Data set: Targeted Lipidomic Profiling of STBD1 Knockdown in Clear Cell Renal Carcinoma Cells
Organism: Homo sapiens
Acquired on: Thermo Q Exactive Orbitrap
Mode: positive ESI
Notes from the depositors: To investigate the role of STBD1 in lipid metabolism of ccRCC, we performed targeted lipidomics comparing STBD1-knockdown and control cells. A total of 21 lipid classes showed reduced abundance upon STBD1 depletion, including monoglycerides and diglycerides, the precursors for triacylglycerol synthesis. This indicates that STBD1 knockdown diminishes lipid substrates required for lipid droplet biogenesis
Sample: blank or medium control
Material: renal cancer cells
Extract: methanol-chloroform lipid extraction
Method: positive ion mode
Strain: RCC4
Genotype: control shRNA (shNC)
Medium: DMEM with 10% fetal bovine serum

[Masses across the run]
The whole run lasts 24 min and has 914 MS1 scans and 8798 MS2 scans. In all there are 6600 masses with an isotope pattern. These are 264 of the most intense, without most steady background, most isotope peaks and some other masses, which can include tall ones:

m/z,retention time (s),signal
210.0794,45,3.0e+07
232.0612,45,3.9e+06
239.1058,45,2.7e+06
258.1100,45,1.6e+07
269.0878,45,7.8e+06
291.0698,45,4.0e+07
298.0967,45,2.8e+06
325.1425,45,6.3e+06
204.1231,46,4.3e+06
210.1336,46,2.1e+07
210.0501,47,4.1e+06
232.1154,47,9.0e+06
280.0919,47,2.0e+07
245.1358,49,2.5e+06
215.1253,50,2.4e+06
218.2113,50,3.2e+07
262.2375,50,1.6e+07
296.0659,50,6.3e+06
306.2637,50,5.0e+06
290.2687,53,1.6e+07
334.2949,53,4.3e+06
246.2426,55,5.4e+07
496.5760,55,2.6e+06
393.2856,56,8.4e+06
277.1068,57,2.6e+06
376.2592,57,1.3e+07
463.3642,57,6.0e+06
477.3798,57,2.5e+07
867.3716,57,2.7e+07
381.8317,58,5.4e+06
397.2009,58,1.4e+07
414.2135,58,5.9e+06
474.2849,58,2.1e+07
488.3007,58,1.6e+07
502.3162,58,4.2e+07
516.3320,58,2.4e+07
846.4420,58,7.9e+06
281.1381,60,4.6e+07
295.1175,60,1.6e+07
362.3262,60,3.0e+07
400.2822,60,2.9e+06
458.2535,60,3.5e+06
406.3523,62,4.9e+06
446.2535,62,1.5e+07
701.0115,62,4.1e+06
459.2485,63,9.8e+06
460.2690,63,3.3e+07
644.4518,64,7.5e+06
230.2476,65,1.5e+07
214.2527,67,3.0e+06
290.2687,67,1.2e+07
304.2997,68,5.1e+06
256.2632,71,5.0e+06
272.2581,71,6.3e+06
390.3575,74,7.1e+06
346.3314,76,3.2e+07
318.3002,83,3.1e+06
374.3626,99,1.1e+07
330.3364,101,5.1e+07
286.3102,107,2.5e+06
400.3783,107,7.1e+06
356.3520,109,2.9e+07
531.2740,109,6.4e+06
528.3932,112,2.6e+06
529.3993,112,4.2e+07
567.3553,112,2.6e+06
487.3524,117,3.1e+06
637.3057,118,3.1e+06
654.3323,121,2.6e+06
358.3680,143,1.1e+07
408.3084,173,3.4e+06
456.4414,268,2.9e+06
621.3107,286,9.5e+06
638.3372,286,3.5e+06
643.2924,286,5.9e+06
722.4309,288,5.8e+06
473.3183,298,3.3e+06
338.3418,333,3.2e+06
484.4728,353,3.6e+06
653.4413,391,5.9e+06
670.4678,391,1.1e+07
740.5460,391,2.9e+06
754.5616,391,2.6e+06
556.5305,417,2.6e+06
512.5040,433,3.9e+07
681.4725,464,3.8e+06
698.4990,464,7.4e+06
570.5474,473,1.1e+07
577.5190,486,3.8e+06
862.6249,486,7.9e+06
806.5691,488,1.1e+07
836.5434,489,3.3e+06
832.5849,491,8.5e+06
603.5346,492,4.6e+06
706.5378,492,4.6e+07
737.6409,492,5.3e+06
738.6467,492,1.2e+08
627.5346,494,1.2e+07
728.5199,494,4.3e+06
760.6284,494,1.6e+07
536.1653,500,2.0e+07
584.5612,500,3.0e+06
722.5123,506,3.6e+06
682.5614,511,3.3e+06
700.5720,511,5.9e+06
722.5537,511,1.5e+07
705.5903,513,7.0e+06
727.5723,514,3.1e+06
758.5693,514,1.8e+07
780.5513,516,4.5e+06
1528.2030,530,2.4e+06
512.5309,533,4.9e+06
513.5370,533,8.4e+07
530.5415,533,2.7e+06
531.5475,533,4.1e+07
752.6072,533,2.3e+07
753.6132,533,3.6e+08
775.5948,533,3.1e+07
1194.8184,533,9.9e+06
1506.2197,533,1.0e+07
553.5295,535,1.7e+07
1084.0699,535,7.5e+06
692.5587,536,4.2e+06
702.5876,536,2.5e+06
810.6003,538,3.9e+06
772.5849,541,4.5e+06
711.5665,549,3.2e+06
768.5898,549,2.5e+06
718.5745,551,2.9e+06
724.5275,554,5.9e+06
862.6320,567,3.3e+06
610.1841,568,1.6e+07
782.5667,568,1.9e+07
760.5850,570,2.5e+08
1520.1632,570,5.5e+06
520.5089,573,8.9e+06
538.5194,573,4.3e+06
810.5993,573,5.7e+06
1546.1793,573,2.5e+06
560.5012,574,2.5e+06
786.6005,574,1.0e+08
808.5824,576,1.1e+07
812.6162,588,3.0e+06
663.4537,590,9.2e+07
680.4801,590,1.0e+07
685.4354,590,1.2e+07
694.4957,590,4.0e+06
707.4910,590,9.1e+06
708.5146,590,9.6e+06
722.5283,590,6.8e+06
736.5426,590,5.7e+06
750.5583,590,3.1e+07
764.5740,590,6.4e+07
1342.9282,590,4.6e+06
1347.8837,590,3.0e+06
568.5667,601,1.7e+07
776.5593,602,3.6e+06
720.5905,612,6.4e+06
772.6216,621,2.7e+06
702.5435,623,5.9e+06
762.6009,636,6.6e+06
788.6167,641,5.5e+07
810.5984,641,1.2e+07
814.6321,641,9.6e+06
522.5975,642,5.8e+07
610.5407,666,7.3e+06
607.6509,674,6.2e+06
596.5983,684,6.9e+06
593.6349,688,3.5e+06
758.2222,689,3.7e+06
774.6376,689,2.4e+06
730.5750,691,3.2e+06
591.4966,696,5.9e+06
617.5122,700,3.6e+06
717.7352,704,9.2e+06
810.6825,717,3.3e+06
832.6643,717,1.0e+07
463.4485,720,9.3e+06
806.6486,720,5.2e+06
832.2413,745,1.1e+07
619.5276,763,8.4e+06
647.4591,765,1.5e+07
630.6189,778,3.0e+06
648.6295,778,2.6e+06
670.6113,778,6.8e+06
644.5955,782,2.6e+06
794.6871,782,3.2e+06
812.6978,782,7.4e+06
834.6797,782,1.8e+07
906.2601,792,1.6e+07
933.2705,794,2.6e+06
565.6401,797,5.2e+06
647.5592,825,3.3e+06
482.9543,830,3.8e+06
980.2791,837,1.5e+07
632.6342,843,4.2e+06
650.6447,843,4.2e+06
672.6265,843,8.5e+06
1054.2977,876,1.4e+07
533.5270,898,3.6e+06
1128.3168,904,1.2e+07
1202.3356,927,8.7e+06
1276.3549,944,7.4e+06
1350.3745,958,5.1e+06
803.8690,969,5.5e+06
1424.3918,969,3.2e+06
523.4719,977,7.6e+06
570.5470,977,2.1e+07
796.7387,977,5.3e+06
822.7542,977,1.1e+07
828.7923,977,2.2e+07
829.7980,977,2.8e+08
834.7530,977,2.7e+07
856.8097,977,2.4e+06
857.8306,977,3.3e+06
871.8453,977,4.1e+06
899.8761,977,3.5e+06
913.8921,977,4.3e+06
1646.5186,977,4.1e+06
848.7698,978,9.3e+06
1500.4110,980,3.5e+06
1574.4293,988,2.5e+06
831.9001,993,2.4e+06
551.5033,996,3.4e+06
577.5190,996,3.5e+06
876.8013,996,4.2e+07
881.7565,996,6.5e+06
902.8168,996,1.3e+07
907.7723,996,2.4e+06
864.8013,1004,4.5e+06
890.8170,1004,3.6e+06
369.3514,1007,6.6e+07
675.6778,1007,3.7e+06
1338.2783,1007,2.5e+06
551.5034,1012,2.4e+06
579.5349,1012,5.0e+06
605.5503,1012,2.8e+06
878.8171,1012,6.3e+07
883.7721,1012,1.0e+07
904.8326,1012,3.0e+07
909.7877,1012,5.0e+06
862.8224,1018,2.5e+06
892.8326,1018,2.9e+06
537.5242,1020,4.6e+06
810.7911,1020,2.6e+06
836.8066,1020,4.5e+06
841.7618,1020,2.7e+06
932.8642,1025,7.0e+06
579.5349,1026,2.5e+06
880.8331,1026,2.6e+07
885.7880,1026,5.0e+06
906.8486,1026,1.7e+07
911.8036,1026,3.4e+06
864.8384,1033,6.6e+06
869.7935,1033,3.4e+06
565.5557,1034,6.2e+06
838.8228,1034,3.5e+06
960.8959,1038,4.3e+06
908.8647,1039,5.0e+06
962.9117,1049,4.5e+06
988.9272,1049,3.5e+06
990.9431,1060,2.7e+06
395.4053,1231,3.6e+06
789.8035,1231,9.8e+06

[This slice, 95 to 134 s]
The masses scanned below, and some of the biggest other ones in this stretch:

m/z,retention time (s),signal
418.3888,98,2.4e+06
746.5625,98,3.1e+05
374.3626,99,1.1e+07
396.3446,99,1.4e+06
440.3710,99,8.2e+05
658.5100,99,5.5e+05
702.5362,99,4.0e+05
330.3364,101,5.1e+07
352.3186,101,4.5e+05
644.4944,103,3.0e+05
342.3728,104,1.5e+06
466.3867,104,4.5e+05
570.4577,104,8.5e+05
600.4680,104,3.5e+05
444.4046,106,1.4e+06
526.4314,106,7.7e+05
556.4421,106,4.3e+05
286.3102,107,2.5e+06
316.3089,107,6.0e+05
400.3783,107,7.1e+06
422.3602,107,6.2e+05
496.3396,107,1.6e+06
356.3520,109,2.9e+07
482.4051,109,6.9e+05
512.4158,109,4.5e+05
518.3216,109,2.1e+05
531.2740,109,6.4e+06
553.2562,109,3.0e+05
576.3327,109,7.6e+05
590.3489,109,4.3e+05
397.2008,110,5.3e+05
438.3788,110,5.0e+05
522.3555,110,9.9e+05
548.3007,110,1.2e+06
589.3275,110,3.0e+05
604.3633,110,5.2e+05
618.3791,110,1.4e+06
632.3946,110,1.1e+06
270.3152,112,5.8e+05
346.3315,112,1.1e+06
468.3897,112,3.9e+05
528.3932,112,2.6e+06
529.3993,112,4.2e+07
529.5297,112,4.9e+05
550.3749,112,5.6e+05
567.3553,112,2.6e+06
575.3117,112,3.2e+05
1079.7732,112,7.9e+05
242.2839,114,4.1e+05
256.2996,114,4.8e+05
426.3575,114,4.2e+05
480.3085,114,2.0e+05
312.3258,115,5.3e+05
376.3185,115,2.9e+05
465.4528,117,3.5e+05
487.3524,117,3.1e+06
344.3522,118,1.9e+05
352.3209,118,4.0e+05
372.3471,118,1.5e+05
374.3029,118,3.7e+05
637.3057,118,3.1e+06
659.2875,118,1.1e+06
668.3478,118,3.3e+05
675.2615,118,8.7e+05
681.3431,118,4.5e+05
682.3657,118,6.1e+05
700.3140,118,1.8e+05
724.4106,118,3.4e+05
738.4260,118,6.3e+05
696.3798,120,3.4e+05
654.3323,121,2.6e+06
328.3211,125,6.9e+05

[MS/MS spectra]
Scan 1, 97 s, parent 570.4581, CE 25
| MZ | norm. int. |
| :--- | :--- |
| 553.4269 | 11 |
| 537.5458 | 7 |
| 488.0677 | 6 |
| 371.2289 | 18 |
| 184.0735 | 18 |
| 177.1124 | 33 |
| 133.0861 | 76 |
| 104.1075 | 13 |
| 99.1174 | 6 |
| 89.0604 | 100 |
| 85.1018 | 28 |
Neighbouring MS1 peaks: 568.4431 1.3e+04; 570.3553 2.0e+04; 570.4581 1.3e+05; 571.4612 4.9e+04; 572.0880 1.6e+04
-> Ion C29H64NO9+, likely [M+NH4]+ of C29H60O9; structure open.
Structure candidates for C29H60O9 [M+NH4]+, most likely first:
- CCCCCCCCCCCC(C)OCCOCCOCCOCCOCCOCCOCCOCCO: 0.26
- CCCCCCCCCCCCCOCCOCCOCCOCCOCCOCCOCCOCCO: 0.14
- CCCCCCCCCCC(CC)OCCOCCOCCOCCOCCOCCOCCOCCO (in silico): 0.04
- CCCCCCC(CCCCCC)OCCOCCOCCOCCOCCOCCOCCOCCO (in silico): 0.03
- not listed: 0.53

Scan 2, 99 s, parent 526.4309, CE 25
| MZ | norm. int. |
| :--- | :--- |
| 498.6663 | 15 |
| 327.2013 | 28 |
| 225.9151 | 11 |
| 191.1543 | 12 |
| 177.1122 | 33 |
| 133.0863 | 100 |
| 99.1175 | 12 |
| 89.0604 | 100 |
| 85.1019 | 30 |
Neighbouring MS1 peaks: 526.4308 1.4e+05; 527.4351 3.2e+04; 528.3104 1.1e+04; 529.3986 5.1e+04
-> Ion C27H60NO8+, likely [M+NH4]+ of C27H56O8; structure open. Likely class: Organooxygen compounds.
Structure candidates for C27H56O8 [M+NH4]+, most likely first:
- CCCCCCCCCCCCCOCCOCCOCCOCCOCCOCCOCCO: 0.19
- CCCCCCCCCCCC(C)OCCOCCOCCOCCOCCOCCOCCO (in silico): 0.10
- not listed: 0.71

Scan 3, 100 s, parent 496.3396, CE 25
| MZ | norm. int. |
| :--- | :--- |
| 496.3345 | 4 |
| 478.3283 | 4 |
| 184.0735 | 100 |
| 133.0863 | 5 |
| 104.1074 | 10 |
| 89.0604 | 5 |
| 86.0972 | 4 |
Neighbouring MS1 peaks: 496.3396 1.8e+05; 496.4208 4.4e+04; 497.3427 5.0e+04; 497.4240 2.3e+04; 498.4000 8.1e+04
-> lysophosphatidylcholine; LPC 16:0; C24H50NO7P; [M+H]+.

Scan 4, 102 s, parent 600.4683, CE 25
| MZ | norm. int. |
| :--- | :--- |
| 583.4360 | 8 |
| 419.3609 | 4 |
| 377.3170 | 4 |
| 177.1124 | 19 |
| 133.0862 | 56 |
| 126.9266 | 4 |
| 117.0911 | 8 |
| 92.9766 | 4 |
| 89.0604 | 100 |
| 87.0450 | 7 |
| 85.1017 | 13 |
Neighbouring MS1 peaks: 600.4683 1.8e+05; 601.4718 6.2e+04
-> Level 3: C30H62O10 | [M+NH4]+ | Polidocanol or isomer | CCCCCCCCCCCCOCCOCCOCCOCCOCCOCCOCCOCCOCCO The spectrum does not place double bonds or branches.

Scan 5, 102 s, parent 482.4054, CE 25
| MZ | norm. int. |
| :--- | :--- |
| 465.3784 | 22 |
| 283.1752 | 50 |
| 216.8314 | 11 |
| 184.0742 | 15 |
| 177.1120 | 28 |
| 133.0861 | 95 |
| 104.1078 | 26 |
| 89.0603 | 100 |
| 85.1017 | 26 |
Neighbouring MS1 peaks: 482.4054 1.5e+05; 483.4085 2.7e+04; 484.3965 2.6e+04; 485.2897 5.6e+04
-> Ion formula C25H56NO7+; adduct and structure open.

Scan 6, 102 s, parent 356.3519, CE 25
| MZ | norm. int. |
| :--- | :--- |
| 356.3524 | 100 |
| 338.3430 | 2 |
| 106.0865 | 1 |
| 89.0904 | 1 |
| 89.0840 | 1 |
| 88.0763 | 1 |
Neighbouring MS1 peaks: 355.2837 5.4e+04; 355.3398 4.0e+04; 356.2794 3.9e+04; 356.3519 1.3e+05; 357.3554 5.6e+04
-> Best ion formula, uncertain: C22H46NO2+.

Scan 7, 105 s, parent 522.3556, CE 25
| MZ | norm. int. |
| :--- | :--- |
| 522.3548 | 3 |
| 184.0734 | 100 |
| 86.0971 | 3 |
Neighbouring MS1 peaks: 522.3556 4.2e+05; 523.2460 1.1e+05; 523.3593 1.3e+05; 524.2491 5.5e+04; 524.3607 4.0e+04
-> lysophosphatidylcholine; LPC 18:1; C26H52NO7P; [M+H]+.

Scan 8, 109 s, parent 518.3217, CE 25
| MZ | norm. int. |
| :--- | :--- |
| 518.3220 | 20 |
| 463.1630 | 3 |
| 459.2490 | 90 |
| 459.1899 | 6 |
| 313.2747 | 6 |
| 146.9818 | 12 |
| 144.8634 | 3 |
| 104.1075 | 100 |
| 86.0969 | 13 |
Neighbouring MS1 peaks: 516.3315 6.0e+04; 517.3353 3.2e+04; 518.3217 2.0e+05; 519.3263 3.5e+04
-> Elutes with scan 3, and together they fit one molecule, C24H50NO7P, as [M+H]+ there and [M+Na]+ here. C24H50NO7P, seen as [M+Na]+: LPC 16:0.

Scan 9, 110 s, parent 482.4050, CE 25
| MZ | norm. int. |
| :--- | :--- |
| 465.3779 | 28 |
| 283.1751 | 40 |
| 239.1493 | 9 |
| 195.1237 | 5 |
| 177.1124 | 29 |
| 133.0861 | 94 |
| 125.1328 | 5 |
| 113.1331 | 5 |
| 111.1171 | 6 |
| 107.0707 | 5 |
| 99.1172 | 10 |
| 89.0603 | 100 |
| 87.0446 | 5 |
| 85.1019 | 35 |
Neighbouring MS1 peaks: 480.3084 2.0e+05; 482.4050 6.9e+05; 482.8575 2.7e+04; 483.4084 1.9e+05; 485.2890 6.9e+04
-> Ion C25H56NO7+, likely [M+NH4]+ of C25H52O7; structure open.

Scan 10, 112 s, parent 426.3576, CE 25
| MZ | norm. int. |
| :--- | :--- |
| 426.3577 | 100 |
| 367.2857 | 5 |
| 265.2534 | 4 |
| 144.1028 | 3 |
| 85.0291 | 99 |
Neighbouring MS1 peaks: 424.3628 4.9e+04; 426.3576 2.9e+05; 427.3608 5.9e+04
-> [M+H]+ of CAR 18:1, C25H47NO4 (rule-based lipid annotation).

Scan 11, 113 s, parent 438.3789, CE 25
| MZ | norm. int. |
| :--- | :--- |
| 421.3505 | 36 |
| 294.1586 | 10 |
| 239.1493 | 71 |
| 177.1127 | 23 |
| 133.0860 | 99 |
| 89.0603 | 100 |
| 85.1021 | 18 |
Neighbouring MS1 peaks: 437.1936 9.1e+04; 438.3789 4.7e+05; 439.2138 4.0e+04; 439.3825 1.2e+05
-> Ion C23H52NO6+, likely [M+NH4]+ of C23H48O6; structure open. Likely class: Organooxygen compounds.

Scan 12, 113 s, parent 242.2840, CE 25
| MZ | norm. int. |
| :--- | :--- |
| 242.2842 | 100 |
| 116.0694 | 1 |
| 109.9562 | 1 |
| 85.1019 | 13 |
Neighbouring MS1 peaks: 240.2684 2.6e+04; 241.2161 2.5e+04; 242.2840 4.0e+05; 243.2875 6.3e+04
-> Ion formula C16H36N+; adduct and structure open.

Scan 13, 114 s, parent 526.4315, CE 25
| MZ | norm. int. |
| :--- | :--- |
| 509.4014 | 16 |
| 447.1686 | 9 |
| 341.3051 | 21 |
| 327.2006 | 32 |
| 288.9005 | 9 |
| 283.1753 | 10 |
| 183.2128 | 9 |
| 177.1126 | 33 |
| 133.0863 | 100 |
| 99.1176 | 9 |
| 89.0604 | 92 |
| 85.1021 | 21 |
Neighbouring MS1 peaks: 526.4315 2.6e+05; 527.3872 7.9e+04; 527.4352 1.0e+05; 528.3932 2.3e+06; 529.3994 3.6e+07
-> Ion C27H60NO8+, likely [M+NH4]+ of C27H56O8; structure open.
Structure candidates for C27H56O8 [M+NH4]+, most likely first:
- CCCCCCCCCCCCCOCCOCCOCCOCCOCCOCCOCCO: 0.19
- CCCCCCCCCCCC(C)OCCOCCOCCOCCOCCOCCOCCO (in silico): 0.10
- not listed: 0.71

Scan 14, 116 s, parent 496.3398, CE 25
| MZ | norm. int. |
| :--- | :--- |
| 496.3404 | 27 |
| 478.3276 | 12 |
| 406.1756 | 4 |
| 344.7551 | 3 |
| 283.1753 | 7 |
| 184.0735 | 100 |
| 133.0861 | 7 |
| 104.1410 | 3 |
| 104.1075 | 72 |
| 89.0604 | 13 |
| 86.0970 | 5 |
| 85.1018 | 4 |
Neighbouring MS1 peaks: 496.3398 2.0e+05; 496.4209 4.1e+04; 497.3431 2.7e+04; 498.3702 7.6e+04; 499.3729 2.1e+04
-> Lipid: LPC 16:0 (C24H50NO7P, [M+H]+).

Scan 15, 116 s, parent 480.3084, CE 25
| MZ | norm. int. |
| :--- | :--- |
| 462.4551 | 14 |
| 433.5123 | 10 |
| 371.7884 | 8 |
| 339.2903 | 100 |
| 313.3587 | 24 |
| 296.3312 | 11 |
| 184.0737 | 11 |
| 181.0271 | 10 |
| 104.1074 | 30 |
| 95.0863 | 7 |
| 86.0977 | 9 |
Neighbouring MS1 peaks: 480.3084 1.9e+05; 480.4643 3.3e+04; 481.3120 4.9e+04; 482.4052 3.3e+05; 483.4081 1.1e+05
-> Ion formula C23H47NO7P+; adduct and structure open.

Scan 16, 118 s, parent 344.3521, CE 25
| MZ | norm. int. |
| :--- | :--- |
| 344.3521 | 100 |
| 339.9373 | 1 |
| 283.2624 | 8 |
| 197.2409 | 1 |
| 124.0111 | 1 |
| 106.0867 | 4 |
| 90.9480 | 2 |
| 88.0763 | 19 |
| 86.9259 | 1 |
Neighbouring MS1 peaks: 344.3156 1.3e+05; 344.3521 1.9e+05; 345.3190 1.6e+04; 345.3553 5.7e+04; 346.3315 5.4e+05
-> By mass alone: 106.0867 C4H12NO2+, 88.0763 C4H10NO+.

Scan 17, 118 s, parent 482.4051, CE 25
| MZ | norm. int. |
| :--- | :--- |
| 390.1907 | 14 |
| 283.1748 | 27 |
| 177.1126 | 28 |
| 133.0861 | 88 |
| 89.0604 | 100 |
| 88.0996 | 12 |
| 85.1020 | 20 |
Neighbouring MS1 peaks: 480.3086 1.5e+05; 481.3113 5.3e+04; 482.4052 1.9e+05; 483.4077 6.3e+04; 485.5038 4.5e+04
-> Ion C25H56NO7+, likely [M+NH4]+ of C25H52O7; structure open. Likely class: Organooxygen compounds.

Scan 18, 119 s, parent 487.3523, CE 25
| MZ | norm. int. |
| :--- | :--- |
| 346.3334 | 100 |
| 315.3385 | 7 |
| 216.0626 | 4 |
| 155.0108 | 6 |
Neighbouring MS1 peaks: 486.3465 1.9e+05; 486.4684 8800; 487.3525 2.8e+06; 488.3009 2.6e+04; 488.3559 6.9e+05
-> Candidate ion formulas, none certain: C29H47N2O4+ 0.74. If right, neutral C29H46N2O4, [M+H]+.

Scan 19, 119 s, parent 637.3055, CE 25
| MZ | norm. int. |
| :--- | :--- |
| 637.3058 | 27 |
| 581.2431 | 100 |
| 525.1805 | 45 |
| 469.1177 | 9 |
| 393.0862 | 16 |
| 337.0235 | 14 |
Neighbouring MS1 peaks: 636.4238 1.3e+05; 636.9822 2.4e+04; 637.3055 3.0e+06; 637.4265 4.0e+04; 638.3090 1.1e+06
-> Best ion formula, uncertain: C33H51O8P2+. Another ion of the same compound would help confirm this.

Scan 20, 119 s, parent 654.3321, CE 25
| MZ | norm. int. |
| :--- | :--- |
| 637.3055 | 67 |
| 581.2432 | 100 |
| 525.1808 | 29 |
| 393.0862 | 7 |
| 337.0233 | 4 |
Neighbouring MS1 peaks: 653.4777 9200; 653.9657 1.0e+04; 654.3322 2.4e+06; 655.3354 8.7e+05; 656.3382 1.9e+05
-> Appears at about the same time as scan 19, and together they fit one molecule, C33H50O8P2, as [M+H]+ there and [M+NH4]+ here. That would make the ion C33H54NO8P2+.

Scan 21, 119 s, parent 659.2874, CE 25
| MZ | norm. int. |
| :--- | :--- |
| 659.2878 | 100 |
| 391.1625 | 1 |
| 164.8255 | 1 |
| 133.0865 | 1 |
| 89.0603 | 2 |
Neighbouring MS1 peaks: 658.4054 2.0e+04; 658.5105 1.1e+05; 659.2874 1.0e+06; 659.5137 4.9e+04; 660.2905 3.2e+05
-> Elutes with scan 19, and together they fit one molecule, C33H50O8P2, as [M+H]+ there and [M+Na]+ here. [M+Na]+ of C33H50O8P2; best candidate, uncertain: CC(C)(C)c1ccc(OP2(=O)OCC3(CO2)COP(=O)(Oc2ccc(C(C)(C)C)cc2C(C)(C)C)OC3)c(C(C)(C)C)c1. Another ion of the same compound would help confirm this.

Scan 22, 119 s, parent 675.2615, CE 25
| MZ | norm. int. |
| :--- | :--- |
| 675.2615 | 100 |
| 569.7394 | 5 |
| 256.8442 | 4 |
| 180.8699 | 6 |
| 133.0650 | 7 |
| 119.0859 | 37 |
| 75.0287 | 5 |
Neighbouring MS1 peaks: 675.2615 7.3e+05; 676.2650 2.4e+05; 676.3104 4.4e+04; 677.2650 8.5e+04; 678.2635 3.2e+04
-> Comes out with scan 21, and the two masses fit one molecule, C33H50O8P2, as [M+Na]+ there and [M+K]+ here. [M+K]+ of C33H50O8P2; best candidate, uncertain: CC(C)(C)c1ccc(OP2(=O)OCC3(CO2)COP(=O)(Oc2ccc(C(C)(C)C)cc2C(C)(C)C)OC3)c(C(C)(C)C)c1. Another ion of the same compound would help confirm this.

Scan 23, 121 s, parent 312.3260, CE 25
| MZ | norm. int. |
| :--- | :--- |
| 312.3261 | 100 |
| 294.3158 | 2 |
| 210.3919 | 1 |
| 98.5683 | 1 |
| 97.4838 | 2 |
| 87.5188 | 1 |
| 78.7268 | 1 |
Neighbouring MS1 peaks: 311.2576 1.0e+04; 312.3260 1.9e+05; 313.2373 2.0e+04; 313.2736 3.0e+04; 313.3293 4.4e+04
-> Precursor loses H2O to 294.3158. Best ion formula, uncertain: C20H42NO+. A better scan would help confirm this.

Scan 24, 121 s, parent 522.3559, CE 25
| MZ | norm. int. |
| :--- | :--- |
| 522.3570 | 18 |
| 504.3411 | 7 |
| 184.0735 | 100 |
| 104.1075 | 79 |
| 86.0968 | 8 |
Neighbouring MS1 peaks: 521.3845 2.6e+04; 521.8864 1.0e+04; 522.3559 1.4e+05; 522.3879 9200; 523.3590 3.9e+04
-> Ion formula C26H53NO7P+; adduct and structure open.

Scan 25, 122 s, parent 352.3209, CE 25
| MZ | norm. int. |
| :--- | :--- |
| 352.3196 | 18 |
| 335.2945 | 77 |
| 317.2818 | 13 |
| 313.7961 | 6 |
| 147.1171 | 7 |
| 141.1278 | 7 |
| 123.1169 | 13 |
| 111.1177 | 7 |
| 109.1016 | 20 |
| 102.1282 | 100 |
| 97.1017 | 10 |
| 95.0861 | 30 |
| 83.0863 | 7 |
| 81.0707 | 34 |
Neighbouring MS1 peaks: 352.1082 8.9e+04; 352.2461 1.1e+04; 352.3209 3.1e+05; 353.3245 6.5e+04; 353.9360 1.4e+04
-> Ion formula C22H42NO2+; adduct and structure open.

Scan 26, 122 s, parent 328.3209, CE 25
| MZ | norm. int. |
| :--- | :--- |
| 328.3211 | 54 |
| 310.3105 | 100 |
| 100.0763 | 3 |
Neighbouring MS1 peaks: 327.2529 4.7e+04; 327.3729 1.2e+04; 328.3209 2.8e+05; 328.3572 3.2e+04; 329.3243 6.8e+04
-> Precursor loses H2O to 310.3105. Ion formula C20H42NO2+; adduct and structure open.

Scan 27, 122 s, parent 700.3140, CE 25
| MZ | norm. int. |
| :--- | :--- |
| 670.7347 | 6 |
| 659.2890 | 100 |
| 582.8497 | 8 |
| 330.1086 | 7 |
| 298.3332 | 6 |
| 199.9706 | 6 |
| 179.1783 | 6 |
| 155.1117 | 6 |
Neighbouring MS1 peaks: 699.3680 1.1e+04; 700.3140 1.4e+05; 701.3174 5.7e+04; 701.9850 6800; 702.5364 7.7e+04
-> Unknown.

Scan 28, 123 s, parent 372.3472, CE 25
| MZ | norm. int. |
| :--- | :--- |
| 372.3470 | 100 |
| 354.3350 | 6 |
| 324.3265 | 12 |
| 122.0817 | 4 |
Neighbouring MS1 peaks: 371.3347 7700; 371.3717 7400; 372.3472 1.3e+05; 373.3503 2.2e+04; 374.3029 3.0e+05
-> Ion formula C22H46NO3+; adduct and structure open.

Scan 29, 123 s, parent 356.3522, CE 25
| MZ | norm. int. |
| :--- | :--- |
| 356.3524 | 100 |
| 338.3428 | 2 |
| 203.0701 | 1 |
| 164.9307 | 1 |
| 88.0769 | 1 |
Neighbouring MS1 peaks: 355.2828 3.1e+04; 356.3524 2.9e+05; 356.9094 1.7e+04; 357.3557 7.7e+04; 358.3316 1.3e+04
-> Ion formula C22H46NO2+; adduct and structure open.
Structure candidates for C22H45NO2 [M+H]+, most likely first:
- n-oleyldiethanolamine, CCCCCCCCC=CCCCCCCCCN(CCO)CCO: 0.12
- 6-(hexadecylamino)hexanoic acid, CCCCCCCCCCCCCCCCNCCCCCC(=O)O: 0.06
- 2-[2-hydroxyethyl(octadec-1-enyl)amino]ethanol, CCCCCCCCCCCCCCCCC=CN(CCO)CCO: 0.06
- not listed: 0.76

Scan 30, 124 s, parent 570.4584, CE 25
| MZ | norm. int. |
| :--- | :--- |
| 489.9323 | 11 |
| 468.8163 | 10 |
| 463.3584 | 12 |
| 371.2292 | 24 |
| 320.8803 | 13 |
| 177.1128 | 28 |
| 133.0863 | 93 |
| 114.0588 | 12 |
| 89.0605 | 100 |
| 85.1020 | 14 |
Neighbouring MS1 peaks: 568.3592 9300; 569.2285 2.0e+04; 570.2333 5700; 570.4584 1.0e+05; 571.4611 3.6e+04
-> Ion C29H64NO9+, likely [M+NH4]+ of C29H60O9; structure open.
Structure candidates for C29H60O9 [M+NH4]+, most likely first:
- CCCCCCCCCCCC(C)OCCOCCOCCOCCOCCOCCOCCOCCO: 0.26
- CCCCCCCCCCCCCOCCOCCOCCOCCOCCOCCOCCOCCO: 0.14
- CCCCCCCCCCC(CC)OCCOCCOCCOCCOCCOCCOCCOCCO (in silico): 0.04
- CCCCCCC(CCCCCC)OCCOCCOCCOCCOCCOCCOCCOCCO (in silico): 0.03
- not listed: 0.53

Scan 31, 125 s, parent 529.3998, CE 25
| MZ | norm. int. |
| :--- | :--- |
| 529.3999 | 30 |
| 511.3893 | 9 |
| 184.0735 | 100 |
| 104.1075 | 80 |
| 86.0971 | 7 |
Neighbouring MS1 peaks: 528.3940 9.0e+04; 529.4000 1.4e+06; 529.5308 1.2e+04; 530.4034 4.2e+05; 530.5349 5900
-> The ion is best explained as C32H53N2O4+.

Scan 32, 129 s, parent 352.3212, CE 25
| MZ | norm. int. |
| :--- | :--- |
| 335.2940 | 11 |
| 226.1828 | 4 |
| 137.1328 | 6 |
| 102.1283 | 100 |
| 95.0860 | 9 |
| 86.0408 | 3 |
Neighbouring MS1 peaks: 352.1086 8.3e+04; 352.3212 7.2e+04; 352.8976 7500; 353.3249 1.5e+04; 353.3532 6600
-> Ion formula C22H42NO2+; adduct and structure open.

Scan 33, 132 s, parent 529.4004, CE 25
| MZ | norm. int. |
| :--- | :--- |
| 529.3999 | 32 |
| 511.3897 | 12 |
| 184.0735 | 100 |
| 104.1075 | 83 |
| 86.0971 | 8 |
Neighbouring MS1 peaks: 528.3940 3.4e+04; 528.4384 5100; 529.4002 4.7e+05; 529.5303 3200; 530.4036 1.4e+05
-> The ion is best explained as C32H53N2O4+.

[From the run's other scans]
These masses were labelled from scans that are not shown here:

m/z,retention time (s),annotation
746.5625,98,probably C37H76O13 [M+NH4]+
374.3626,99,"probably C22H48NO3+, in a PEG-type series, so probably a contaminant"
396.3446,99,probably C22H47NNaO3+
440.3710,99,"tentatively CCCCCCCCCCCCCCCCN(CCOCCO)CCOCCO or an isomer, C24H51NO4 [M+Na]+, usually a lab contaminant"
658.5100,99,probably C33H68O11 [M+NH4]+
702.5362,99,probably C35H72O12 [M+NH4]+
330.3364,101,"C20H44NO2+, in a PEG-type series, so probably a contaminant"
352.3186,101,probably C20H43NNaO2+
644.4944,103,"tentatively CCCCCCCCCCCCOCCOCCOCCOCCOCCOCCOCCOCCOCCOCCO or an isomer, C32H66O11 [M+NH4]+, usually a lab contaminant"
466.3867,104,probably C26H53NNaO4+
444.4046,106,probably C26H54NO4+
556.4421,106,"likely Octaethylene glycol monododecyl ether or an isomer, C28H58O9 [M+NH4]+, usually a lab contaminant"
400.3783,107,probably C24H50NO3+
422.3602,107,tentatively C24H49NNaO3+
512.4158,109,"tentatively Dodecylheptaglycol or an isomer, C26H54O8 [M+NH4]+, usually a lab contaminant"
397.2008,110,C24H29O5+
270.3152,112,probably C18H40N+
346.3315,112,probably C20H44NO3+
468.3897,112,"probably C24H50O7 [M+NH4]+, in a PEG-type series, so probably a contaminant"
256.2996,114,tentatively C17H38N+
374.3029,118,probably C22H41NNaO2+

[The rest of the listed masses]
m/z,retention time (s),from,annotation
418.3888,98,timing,"probably [M+H]+ of the molecule that gives 440.3710 (tentatively CCCCCCCCCCCCCCCCN(CCOCCO)CCOCCO or an isomer), usually a lab contaminant"
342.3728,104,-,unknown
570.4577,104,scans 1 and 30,probably C29H60O9 [M+NH4]+
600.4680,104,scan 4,"tentatively Polidocanol or an isomer, C30H62O10 [M+NH4]+, usually a lab contaminant"
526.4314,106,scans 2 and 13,probably C27H56O8 [M+NH4]+
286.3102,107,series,"probably a PEG-type polymer or detergent, in a series 44.026 Da apart in neutral mass"
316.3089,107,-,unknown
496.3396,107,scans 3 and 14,"LPC 16:0, C24H50NO7P [M+H]+"
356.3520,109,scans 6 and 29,tentatively C22H46NO2+
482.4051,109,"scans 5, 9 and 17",probably C25H52O7 [M+NH4]+
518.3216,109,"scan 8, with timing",probably [M+Na]+ of the molecule that gives 496.3396 (LPC 16:0)
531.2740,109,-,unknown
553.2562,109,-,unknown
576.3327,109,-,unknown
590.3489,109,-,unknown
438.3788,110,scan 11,probably C23H48O6 [M+NH4]+
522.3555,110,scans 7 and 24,"LPC 18:1, C26H52NO7P [M+H]+"
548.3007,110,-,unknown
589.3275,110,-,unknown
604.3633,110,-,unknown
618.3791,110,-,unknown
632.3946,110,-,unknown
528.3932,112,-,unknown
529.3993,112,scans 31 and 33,"C32H53N2O4+, which with 567.3553 and 1079.7732 fits [M+H]+ of C32H52N2O4"
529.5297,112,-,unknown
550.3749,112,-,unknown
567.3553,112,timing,probably [M+K]+ of the molecule that gives 529.3993 (C32H52N2O4)
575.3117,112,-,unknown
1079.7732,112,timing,probably [2M+Na]+ of the molecule that gives 529.3993 (C32H52N2O4)
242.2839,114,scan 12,"C16H36N+, in a PEG-type series, so probably a contaminant"
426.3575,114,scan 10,"CAR 18:1, C25H47NO4 [M+H]+"
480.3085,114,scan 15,C23H47NO7P+
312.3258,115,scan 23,tentatively C20H42NO+
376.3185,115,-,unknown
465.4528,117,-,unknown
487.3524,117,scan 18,unknown
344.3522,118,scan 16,unknown
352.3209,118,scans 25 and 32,C22H42NO2+
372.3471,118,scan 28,C22H46NO3+
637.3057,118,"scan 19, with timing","probably [M+H]+ of the molecule that gives 659.2875 (C33H50O8P2), usually a lab contaminant"
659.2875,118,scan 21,"tentatively CC(C)(C)c1ccc(OP2(=O)OCC3(CO2)COP(=O)(Oc2ccc(C(C)(C)C)cc2C(C)(C)C)OC3)c(C(C)(C)C)c1, C33H50O8P2 [M+Na]+, usually a lab contaminant"
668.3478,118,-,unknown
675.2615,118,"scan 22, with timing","probably [M+K]+ of the molecule that gives 659.2875 (C33H50O8P2), usually a lab contaminant"
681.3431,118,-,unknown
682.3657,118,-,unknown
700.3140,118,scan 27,unknown
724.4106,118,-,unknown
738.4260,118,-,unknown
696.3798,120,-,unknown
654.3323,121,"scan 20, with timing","probably [M+NH4]+ of the molecule that gives 659.2875 (C33H50O8P2), usually a lab contaminant"
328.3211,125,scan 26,probably C20H42NO2+

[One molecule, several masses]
- At 99 s, 2 masses probably come from one molecule, tentatively CCCCCCCCCCCCCCCCN(CCOCCO)CCOCCO or an isomer (C24H51NO4), usually a lab contaminant: 440.3710 [M+Na]+ and 418.3888 [M+H]+.
- At 107 s, 2 masses probably come from one molecule, LPC 16:0 (C24H50NO7P): 496.3396 [M+H]+ and 518.3216 [M+Na]+.
- At 112 s, 3 masses probably come from one molecule, C32H52N2O4: 529.3993 [M+H]+, 567.3553 [M+K]+ and 1079.7732 [2M+Na]+.
- At 118 s, 4 masses probably come from one molecule, tentatively CC(C)(C)c1ccc(OP2(=O)OCC3(CO2)COP(=O)(Oc2ccc(C(C)(C)C)cc2C(C)(C)C)OC3)c(C(C)(C)C)c1 (C33H50O8P2), usually a lab contaminant: 659.2875 [M+Na]+, 637.3057 [M+H]+, 654.3323 [M+NH4]+ and 675.2615 [M+K]+.